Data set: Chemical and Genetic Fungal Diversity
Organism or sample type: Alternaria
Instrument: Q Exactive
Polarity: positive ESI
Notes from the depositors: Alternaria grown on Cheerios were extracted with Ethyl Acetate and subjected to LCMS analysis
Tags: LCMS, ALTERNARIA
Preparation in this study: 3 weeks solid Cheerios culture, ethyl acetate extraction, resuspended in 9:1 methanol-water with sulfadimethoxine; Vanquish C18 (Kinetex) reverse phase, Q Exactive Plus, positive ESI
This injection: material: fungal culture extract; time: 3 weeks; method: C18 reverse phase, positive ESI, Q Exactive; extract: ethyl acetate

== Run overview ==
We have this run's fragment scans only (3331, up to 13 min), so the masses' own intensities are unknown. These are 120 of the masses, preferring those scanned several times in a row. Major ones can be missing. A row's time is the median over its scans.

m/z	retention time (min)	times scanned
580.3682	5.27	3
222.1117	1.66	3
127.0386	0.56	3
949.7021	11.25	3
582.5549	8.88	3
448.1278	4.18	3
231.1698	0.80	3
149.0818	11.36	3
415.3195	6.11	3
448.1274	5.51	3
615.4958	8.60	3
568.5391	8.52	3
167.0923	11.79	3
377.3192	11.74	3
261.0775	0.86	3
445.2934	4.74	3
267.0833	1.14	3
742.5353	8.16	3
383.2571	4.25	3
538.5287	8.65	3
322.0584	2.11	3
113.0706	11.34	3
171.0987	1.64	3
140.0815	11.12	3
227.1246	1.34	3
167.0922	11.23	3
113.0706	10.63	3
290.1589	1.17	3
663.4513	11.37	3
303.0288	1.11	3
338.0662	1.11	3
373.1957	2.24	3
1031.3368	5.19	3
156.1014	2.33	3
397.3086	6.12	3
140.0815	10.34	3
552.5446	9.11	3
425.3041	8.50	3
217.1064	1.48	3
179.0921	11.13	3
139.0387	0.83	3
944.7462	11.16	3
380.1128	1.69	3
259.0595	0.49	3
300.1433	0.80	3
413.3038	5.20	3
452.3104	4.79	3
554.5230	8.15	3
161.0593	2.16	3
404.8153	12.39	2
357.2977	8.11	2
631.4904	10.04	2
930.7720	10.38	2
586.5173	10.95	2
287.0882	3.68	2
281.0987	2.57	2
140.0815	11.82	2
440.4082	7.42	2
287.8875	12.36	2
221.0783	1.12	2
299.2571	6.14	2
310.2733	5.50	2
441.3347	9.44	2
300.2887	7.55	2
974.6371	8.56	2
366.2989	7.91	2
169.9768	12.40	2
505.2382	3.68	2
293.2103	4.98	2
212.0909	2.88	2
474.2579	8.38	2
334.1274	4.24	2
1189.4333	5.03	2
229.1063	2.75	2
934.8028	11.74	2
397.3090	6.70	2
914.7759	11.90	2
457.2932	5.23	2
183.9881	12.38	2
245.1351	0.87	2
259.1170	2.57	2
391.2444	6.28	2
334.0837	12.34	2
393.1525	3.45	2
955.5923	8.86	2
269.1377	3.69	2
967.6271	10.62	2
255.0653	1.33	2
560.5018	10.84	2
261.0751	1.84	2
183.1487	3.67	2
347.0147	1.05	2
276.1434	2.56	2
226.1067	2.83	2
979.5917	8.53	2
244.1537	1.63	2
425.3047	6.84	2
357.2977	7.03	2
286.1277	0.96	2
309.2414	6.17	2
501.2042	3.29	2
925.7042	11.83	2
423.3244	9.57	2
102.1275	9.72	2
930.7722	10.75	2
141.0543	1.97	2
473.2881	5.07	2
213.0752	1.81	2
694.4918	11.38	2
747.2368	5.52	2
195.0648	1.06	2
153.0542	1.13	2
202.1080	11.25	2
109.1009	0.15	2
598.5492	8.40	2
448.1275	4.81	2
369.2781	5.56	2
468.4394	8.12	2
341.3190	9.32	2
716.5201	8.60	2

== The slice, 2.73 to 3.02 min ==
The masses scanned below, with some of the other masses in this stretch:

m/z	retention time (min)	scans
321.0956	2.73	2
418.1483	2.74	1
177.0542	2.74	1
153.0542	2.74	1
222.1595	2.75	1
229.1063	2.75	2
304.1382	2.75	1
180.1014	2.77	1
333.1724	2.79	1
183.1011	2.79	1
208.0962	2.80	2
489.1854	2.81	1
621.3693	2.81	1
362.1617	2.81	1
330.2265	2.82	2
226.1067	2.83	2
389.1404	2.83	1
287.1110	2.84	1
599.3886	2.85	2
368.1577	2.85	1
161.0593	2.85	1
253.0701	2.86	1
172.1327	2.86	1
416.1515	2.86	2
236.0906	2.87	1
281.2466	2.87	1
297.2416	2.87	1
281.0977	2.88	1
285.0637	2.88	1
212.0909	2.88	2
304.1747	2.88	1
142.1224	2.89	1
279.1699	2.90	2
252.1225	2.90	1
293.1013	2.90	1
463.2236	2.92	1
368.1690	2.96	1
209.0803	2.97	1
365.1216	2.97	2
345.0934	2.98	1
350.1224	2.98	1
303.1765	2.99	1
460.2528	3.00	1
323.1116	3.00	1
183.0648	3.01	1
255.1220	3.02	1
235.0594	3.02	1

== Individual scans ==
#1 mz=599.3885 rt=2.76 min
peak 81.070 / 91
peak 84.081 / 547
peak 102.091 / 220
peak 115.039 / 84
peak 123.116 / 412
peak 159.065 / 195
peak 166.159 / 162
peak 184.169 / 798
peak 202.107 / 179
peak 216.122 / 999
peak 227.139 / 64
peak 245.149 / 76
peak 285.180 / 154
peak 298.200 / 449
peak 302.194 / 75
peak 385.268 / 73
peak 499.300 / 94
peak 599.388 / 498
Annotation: Tentative composition C31H55N2O9+.
Peak assignments: 81.070 = C6H9+; 84.081 = C5H10N+; 102.091 = C5H12NO+; 115.039 = C5H7O3+; 123.116 = C9H15+; 159.065 = C7H11O4+; 166.159 = C11H20N+; 184.169 = C11H22NO+; 202.107 = C9H16NO4+; 216.122 = C10H18NO4+; 227.139 = C11H19N2O3+; 245.149 = C11H21N2O4+; 285.180 = C14H25N2O4+; 298.200 = C16H28NO4+; 302.194 = C15H28NO5+; 385.268 = C20H37N2O5+; 499.300 = C25H43N2O8+; 599.388 = C31H55N2O9+ (precursor)

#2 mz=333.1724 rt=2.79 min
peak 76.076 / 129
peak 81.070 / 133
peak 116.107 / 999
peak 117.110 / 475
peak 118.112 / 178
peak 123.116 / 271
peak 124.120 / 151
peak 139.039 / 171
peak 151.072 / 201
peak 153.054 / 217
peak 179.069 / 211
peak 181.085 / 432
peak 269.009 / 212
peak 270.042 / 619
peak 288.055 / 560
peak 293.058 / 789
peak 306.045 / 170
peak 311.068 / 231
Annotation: Small ions: 123.116 C9H15+, 116.107 C6H14NO+, 81.070 C6H9+, 76.076 C3H10NO+.

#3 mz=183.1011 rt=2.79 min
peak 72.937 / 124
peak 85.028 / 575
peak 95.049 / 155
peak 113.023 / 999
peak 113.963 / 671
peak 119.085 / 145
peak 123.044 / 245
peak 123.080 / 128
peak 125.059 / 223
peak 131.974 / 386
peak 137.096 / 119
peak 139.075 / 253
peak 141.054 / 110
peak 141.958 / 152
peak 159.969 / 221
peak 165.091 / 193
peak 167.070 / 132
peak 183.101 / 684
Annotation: C10H15O3+; most likely C10H14O3 as [M+H]+. No structure assigned.
Peak assignments: 85.028 = C4H5O2+ (loss of C6H10O); 95.049 = C6H7O+ (loss of C4H8O2); 113.023 = C5H5O3+ (loss of C5H10); 119.085 = C9H11+ (loss of CH2O2 + H2O); 123.044 = C7H7O2+ (loss of C3H8O); 123.080 = C8H11O+ (loss of C2H4O2); 125.059 = C7H9O2+ (loss of C3H6O); 137.096 = C9H13O+ (loss of CH2O2); 139.075 = C8H11O2+ (loss of C2H4O); 141.054 = C7H9O3+ (loss of C3H6); 165.091 = C10H13O2+ (loss of H2O); 167.070 = C9H11O3+ (loss of CH4); 183.101 = C10H15O3+ (precursor)

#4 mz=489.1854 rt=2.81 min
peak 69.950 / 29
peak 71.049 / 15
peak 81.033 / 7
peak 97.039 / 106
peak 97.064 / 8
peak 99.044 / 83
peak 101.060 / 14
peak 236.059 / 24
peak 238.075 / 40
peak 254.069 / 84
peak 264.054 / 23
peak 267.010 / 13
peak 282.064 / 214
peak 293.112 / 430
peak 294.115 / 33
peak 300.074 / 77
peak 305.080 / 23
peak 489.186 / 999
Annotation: Small ions: 99.044 C5H7O2+, 97.039 C4H5N2O+.

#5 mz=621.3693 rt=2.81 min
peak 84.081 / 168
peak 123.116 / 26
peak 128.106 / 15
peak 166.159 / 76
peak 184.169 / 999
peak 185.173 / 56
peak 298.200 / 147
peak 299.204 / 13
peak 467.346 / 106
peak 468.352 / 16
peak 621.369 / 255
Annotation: Small ions: 166.159 C11H20N+, 84.081 C5H10N+. Possible markers: 84.081 (lysine or pipecolate immonium).

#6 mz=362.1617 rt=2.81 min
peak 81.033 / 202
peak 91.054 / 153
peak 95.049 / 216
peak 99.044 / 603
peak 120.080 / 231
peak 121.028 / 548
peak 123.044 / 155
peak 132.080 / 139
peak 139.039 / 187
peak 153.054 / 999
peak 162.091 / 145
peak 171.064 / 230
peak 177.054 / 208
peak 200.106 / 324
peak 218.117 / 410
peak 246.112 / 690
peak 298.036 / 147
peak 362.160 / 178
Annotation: Likely calcium adduct ion: CaC16H26N4O3+.

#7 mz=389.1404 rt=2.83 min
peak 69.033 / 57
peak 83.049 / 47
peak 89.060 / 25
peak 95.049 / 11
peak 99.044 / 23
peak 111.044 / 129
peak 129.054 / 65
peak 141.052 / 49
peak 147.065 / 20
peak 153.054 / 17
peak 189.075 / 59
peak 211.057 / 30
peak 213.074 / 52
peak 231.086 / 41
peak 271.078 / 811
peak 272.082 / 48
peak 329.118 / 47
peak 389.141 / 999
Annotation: Tentative composition C15H26NaO10+.
Peak assignments: 69.033 = C4H5O+; 83.049 = C5H7O+; 111.044 = C6H7O2+; 129.054 = C6H9O3+; 141.052 = C5H10NaO3+; 189.075 = C8H13O5+; 213.074 = C8H14NaO5+; 231.086 = C10H15O6+; 271.078 = C10H16NaO7+; 389.141 = C15H26NaO10+ (precursor)

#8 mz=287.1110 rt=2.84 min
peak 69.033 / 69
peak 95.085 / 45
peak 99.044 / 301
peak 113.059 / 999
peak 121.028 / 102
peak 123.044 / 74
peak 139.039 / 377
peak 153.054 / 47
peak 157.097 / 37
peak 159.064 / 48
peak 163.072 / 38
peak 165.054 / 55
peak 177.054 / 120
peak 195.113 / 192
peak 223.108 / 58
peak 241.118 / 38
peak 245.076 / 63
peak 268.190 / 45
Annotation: C13H19O7+; most likely C13H18O7 as [M+H]+. No structure assigned.
Peak assignments: 69.033 = C4H5O+; 95.085 = C7H11+; 99.044 = C5H7O2+; 113.059 = C6H9O2+; 121.028 = C7H5O2+; 123.044 = C7H7O2+; 139.039 = C7H7O3+; 153.054 = C8H9O3+; 159.064 = C7H11O4+; 165.054 = C9H9O3+; 177.054 = C10H9O3+

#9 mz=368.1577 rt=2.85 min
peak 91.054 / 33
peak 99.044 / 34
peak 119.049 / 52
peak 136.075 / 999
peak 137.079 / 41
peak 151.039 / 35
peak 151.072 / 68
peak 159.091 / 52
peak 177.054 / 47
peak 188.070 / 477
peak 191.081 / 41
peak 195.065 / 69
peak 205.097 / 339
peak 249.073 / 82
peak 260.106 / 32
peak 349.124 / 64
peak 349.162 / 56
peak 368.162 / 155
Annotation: Likely YW dipeptide, NC(Cc1ccc(O)cc1)C(=O)NC(Cc1c[nH]c2ccccc12)C(=O)O or a close isomer (C20H21N3O4, [M+H]+). Class: Carboxylic acids and derivatives.
Peak assignments: 119.049 = C8H7O+; 136.075 = C8H10NO+; 159.091 = C10H11N2+; 177.054 = C10H9O3+; 188.070 = C11H10NO2+; 191.081 = C10H11N2O2+; 195.065 = C10H11O4+; 205.097 = C11H13N2O2+; 368.162 = C20H22N3O4+ (precursor)

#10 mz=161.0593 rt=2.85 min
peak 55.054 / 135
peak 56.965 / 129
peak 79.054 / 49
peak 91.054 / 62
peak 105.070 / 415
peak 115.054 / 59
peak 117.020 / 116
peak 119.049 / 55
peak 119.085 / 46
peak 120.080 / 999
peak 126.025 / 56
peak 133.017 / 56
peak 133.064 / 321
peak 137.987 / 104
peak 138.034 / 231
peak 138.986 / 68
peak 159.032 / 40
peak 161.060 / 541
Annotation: Precursor loses CO to 133.064. Small ions: 115.054 C9H7+, 105.070 C8H9+, 91.054 C7H7+, 55.054 C4H7+.

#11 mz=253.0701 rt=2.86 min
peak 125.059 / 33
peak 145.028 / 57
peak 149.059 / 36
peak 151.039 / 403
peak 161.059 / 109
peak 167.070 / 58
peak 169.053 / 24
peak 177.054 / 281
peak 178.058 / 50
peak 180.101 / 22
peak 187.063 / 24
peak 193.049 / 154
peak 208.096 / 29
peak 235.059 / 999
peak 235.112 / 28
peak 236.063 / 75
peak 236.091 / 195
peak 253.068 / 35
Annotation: C12H13O6+; most likely C12H12O6 as [M+H]+. No structure assigned.
Peak assignments: 145.028 = C9H5O2+; 151.039 = C8H7O3+; 161.059 = C10H9O2+ (loss of C2H4O4); 167.070 = C9H11O3+ (loss of C3H2O3); 177.054 = C10H9O3+ (loss of C2H4O3); 193.049 = C10H9O4+ (loss of C2H4O2); 235.059 = C12H11O5+ (loss of H2O); 253.068 = C12H13O6+ (precursor)

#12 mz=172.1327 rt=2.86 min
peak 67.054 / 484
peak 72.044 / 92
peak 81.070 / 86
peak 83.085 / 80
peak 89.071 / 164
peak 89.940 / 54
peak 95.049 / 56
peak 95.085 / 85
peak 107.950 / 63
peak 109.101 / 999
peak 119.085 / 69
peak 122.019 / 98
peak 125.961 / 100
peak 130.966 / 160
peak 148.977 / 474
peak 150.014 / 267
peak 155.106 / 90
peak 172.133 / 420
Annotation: C9H18NO2+; most likely C9H14O2 as [M+NH4]+. No structure assigned.
Peak assignments: 67.054 = C5H7+; 81.070 = C6H9+ (loss of C3H9NO2); 83.085 = C6H11+ (loss of C3H7NO2); 95.049 = C6H7O+; 95.085 = C7H11+ (loss of C2H7NO2); 109.101 = C8H13+ (loss of CH5NO2); 119.085 = C9H11+ (loss of 2 H2O + NH3); 155.106 = C9H15O2+ (loss of NH3); 172.133 = C9H18NO2+ (precursor)

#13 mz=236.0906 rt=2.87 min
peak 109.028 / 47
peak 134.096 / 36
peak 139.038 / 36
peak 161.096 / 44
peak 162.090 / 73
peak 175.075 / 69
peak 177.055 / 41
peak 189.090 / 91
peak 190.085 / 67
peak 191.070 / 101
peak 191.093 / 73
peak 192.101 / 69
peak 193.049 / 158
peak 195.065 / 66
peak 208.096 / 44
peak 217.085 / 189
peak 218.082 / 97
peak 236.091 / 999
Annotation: Composition C12H14NO4+; not identified further.
Peak assignments: 109.028 = C6H5O2+; 134.096 = C9H12N+; 139.038 = C7H7O3+ (loss of C5H7NO); 161.096 = C11H13O+ (loss of CHNO3); 162.090 = C10H12NO+ (loss of C2H2O3); 175.075 = C11H11O2+ (loss of CH3NO2); 177.055 = C10H9O3+ (loss of C2H5NO); 191.070 = C11H11O3+ (loss of CH3NO); 191.093 = C11H13NO2+•; 192.101 = C11H14NO2+ (loss of CO2); 193.049 = C10H9O4+ (loss of C2H5N); 195.065 = C10H11O4+ (loss of C2H3N); 208.096 = C11H14NO3+ (loss of CO); 236.091 = C12H14NO4+ (precursor)

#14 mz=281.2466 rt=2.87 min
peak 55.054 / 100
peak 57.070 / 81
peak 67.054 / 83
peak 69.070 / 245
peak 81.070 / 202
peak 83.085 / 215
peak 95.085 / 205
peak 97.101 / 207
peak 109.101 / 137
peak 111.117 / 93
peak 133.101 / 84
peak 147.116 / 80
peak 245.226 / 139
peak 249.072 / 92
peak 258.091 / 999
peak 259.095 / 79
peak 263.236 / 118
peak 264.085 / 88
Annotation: Composition C18H33O2+; not identified further.
Peak assignments: 55.054 = C4H7+; 57.070 = C4H9+; 67.054 = C5H7+; 69.070 = C5H9+; 81.070 = C6H9+; 83.085 = C6H11+; 95.085 = C7H11+; 97.101 = C7H13+; 109.101 = C8H13+; 111.117 = C8H15+; 133.101 = C10H13+; 147.116 = C11H15+; 245.226 = C18H29+ (loss of 2 H2O); 263.236 = C18H31O+ (loss of H2O)

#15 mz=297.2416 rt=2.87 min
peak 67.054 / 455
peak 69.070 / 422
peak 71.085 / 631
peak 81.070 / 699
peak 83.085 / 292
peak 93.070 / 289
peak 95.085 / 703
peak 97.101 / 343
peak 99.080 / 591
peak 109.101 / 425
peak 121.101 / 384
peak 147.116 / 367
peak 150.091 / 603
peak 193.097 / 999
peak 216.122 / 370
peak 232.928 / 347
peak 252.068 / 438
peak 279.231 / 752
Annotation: Composition C18H33O3+; not identified further.
Peak assignments: 67.054 = C5H7+; 69.070 = C5H9+; 71.085 = C5H11+; 81.070 = C6H9+; 83.085 = C6H11+; 93.070 = C7H9+; 95.085 = C7H11+; 97.101 = C7H13+; 99.080 = C6H11O+; 109.101 = C8H13+; 147.116 = C11H15+; 279.231 = C18H31O2+ (loss of H2O)

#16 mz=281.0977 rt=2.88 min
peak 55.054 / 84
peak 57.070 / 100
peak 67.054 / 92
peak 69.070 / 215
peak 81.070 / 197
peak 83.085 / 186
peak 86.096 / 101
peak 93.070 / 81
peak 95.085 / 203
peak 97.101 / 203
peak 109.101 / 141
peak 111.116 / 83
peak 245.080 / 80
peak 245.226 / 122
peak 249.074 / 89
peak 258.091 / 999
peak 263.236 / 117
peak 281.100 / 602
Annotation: Small ions: 111.116 C8H15+, 109.101 C8H13+, 97.101 C7H13+, 95.085 C7H11+, 93.070 C7H9+, 83.085 C6H11+, 81.070 C6H9+, 69.070 C5H9+, 67.054 C5H7+, 57.070 C4H9+, 55.054 C4H7+.

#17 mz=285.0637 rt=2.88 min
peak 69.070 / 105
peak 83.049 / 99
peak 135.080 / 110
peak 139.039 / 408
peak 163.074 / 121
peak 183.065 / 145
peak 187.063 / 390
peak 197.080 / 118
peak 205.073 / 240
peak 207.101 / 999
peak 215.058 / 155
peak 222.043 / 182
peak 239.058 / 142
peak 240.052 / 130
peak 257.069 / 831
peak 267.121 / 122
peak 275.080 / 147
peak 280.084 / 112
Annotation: Precursor loses CO to 257.069, CH2O2 to 239.058. Small ions: 139.039 C7H7O3+, 135.080 C9H11O+, 83.049 C5H7O+, 69.070 C5H9+.

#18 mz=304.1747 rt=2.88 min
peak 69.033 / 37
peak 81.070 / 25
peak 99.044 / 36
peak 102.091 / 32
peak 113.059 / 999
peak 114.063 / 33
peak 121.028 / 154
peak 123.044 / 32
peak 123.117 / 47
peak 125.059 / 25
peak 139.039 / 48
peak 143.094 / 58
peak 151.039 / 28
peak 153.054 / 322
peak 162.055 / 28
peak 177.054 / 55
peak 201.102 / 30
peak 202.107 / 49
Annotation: Tentatively C=C(C)C(=O)OCCOCCOCCOC(=O)C(=C)C (C14H22O6, [M+NH4]+).
Structure candidates for C14H22O6 [M+NH4]+, most likely first: C=C(C)C(=O)OCCOCCOCCOC(=O)C(=C)C 0.52; 8-[2-(2-methylprop-2-enoyloxy)ethoxy]-8-oxooctanoic acid, C=C(C)C(=O)OCCOC(=O)CCCCCCC(=O)O 0.03; C=C(C)C(=O)OC(C)OCCOC(C)OC(=O)C(=C)C 0.03; something else 0.42
Peak assignments: 113.059 = C6H9O2+; 121.028 = C7H5O2+; 123.117 = C9H15+; 139.039 = C7H7O3+; 153.054 = C8H9O3+; 202.107 = C9H16NO4+

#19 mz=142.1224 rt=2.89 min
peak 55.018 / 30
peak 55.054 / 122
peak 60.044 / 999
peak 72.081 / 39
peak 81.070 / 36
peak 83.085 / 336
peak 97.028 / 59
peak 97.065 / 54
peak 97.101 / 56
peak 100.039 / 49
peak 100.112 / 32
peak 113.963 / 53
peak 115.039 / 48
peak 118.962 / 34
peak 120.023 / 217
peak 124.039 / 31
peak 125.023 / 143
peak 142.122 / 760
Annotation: C8H16NO+; most likely C8H15NO as [M+H]+. No structure assigned.
Structure candidates for C8H15NO [M+H]+, most likely first: N-Cyclohexylacetamide, CC(=O)NC1CCCCC1 0.47; something else 0.53
Peak assignments: 55.054 = C4H7+ (loss of C4H9NO); 60.044 = C2H6NO+ (loss of C6H10); 83.085 = C6H11+ (loss of C2H5NO); 97.065 = C6H9O+ (loss of C2H7N); 97.101 = C7H13+ (loss of CH3NO); 142.122 = C8H16NO+ (precursor)

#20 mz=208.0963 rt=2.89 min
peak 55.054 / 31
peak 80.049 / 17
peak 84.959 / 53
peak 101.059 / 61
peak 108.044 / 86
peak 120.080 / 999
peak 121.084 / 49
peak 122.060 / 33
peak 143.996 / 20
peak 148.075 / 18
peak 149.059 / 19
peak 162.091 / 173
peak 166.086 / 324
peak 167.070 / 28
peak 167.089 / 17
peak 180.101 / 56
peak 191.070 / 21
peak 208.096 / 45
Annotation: Neutral formula C11H13NO3 ([M+H]+); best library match N-acetylphenylalanine, SMILES CC(=O)NC(Cc1ccccc1)C(=O)O. (Organic acids and derivatives / Carboxylic acids and derivatives).
Peak assignments: 120.080 = C8H10N+ phenylalanine immonium; 149.059 = C9H9O2+ from *C(Cc1ccccc1)C(=O)O; 162.091 = C10H12NO+ (loss of CH2O2); 166.086 = C9H12NO2+ (loss of C2H2O); 208.096 = C11H14NO3+ (precursor)

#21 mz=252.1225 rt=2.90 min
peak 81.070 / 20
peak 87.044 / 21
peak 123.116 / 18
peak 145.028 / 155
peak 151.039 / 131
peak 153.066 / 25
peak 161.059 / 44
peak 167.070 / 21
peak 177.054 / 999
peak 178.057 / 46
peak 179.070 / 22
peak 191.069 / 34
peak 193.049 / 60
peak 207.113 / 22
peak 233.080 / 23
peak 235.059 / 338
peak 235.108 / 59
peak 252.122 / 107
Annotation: Composition C13H18NO4+; not identified further. Class: Cinnamic acids and derivatives.
Peak assignments: 151.039 = C8H7O3+; 161.059 = C10H9O2+ (loss of C3H9NO2); 177.054 = C10H9O3+ (loss of C3H9NO); 193.049 = C10H9O4+ (loss of C3H9N); 252.122 = C13H18NO4+ (precursor)

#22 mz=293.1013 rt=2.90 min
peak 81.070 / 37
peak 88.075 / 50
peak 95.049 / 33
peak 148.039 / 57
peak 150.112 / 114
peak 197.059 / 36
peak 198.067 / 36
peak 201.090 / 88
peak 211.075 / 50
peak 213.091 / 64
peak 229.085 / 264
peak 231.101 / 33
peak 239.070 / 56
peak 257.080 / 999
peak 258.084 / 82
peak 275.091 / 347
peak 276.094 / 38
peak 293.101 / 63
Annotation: Formula C15H16O6, ion [M+H]+. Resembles Altenuene (COc1cc(O)c2c(c1)C1=CC(O)C(O)CC1(C)OC2=O) but not peak for peak; possibly an isomer. Class: Benzopyrans.
Peak assignments: 197.059 = C13H9O2+; 201.090 = C13H13O2+ (loss of C2H4O4); 211.075 = C14H11O2+; 213.091 = C14H13O2+ (loss of CH4O4); 229.085 = C14H13O3+ (loss of CH2O2 + H2O); 231.101 = C14H15O3+ (loss of CH2O3); 239.070 = C15H11O3+ (loss of 3 H2O); 257.080 = C15H13O4+ (loss of 2 H2O); 275.091 = C15H15O5+ (loss of H2O); 293.101 = C15H17O6+ (precursor)

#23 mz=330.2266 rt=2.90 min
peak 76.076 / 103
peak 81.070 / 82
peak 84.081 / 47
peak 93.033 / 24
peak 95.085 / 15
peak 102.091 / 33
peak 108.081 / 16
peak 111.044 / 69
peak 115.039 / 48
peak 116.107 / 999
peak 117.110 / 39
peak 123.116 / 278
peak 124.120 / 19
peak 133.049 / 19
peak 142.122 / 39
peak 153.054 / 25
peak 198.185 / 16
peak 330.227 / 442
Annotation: C17H32NO5+; most likely C17H31NO5 as [M+H]+. No structure assigned. Class: Fatty Acyls.
Structure candidates for C17H31NO5 [M+H]+, most likely first: COCCN1C(C)(C)CC(OC(=O)CCCC(=O)O)CC1(C)C (in silico) 0.09; COCCN1C(C)(C)CC(OC(=O)CCC(=O)OC)CC1(C)C (in silico) 0.06; something else 0.85
Peak assignments: 76.076 = C3H10NO+; 81.070 = C6H9+; 84.081 = C5H10N+; 111.044 = C6H7O2+; 115.039 = C5H7O3+; 116.107 = C6H14NO+; 123.116 = C9H15+; 330.227 = C17H32NO5+ (precursor)

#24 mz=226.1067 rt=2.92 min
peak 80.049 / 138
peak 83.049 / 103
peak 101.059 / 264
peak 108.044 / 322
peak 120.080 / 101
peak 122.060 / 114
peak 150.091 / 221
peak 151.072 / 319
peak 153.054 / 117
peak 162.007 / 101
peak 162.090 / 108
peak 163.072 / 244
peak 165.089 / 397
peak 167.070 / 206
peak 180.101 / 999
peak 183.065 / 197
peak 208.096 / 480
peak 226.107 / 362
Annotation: C11H16NO4+; most likely C11H15NO4 as [M+H]+. No structure assigned.
Structure candidates for C11H15NO4 [M+H]+, most likely first: 5-[2-formyl-5-(hydroxymethyl)pyrrol-1-yl]pentanoic acid, O=Cc1ccc(CO)n1CCCCC(=O)O (in silico) 0.11; something else 0.89
Peak assignments: 80.049 = C5H6N+; 83.049 = C5H7O+; 101.059 = C5H9O2+; 108.044 = C6H6NO+; 120.080 = C8H10N+; 122.060 = C7H8NO+; 150.091 = C9H12NO+ (loss of C2H4O3); 153.054 = C8H9O3+ (loss of C3H7NO); 162.090 = C10H12NO+ (loss of CH2O2 + H2O); 167.070 = C9H11O3+ (loss of C2H5NO); 180.101 = C10H14NO2+ (loss of CH2O2); 183.065 = C9H11O4+ (loss of C2H5N); 208.096 = C11H14NO3+ (loss of H2O); 226.107 = C11H16NO4+ (precursor)

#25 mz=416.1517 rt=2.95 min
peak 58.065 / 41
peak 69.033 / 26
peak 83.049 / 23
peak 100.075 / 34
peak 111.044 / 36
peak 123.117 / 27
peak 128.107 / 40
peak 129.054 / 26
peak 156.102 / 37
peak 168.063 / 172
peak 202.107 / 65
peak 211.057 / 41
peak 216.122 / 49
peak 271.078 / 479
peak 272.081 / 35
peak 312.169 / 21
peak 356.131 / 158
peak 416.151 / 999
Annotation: Tentative composition C16H27NNaO10+.
Peak assignments: 58.065 = C3H8N+; 69.033 = C4H5O+; 83.049 = C5H7O+; 100.075 = C5H10NO+; 111.044 = C6H7O2+; 123.117 = C9H15+; 128.107 = C7H14NO+; 129.054 = C6H9O3+; 156.102 = C8H14NO2+; 168.063 = C6H11NNaO3+; 202.107 = C9H16NO4+; 211.057 = C8H12NaO5+; 216.122 = C10H18NO4+; 271.078 = C10H16NaO7+; 356.131 = C14H23NNaO8+ (loss of C2H4O2); 416.151 = C16H27NNaO10+ (precursor)

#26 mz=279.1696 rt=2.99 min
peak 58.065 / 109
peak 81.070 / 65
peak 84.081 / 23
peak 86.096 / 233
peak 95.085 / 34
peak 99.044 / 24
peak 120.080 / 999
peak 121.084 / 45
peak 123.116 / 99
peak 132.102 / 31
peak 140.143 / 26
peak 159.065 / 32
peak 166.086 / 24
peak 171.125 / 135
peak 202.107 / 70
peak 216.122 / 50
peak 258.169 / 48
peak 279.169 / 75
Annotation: C15H23N2O3+; most likely C15H22N2O3 as [M+H]+. No structure assigned. Class: Carboxylic acids and derivatives.
Peak assignments: 58.065 = C3H8N+; 81.070 = C6H9+; 86.096 = C5H12N+; 120.080 = C8H10N+; 123.116 = C9H15+; 279.169 = C15H23N2O3+ (precursor)

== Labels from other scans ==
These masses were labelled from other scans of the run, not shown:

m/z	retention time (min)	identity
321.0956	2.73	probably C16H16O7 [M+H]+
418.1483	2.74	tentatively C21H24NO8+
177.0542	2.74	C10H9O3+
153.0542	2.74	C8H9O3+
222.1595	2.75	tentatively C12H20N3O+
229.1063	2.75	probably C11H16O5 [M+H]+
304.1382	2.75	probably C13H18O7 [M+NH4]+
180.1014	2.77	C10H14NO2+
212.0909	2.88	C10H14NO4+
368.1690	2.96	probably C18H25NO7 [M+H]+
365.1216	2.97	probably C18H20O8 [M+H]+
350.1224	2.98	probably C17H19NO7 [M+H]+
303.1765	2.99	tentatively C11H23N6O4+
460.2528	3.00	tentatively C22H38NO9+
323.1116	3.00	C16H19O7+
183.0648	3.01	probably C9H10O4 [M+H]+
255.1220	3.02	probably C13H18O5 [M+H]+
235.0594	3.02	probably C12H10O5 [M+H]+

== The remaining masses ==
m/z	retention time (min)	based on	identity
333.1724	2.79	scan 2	no label
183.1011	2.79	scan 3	probably C10H14O3 [M+H]+
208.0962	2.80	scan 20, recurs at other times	putatively N-acetylphenylalanine, C11H13NO3 [M+H]+ (perhaps background, or a peak's tail)
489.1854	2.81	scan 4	no label
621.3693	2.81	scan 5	no label
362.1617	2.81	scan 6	probably a calcium adduct ion
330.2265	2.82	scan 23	probably C17H31NO5 [M+H]+
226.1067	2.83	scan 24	probably C11H15NO4 [M+H]+
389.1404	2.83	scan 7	tentatively C15H26NaO10+
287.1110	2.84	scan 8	probably C13H18O7 [M+H]+
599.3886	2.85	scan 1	tentatively C31H55N2O9+
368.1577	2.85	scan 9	likely YW dipeptide or an isomer, C20H21N3O4 [M+H]+
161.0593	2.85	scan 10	no label
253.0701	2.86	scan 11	probably C12H12O6 [M+H]+
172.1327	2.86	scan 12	probably C9H14O2 [M+NH4]+
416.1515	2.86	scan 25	tentatively C16H27NNaO10+
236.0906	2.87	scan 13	C12H14NO4+
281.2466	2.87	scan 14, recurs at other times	C18H33O2+ (perhaps background, or a peak's tail)
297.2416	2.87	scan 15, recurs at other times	C18H33O3+ (perhaps background, or a peak's tail)
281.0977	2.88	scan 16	no label
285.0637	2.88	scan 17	no label
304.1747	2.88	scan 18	tentatively C=C(C)C(=O)OCCOCCOCCOC(=O)C(=C)C, C14H22O6 [M+NH4]+, usually a lab contaminant
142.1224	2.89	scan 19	probably C8H15NO [M+H]+
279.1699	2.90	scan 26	probably C15H22N2O3 [M+H]+
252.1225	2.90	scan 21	C13H18NO4+
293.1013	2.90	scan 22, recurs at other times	tentatively Altenuene or an isomer, C15H16O6 [M+H]+ (perhaps background, or a peak's tail)
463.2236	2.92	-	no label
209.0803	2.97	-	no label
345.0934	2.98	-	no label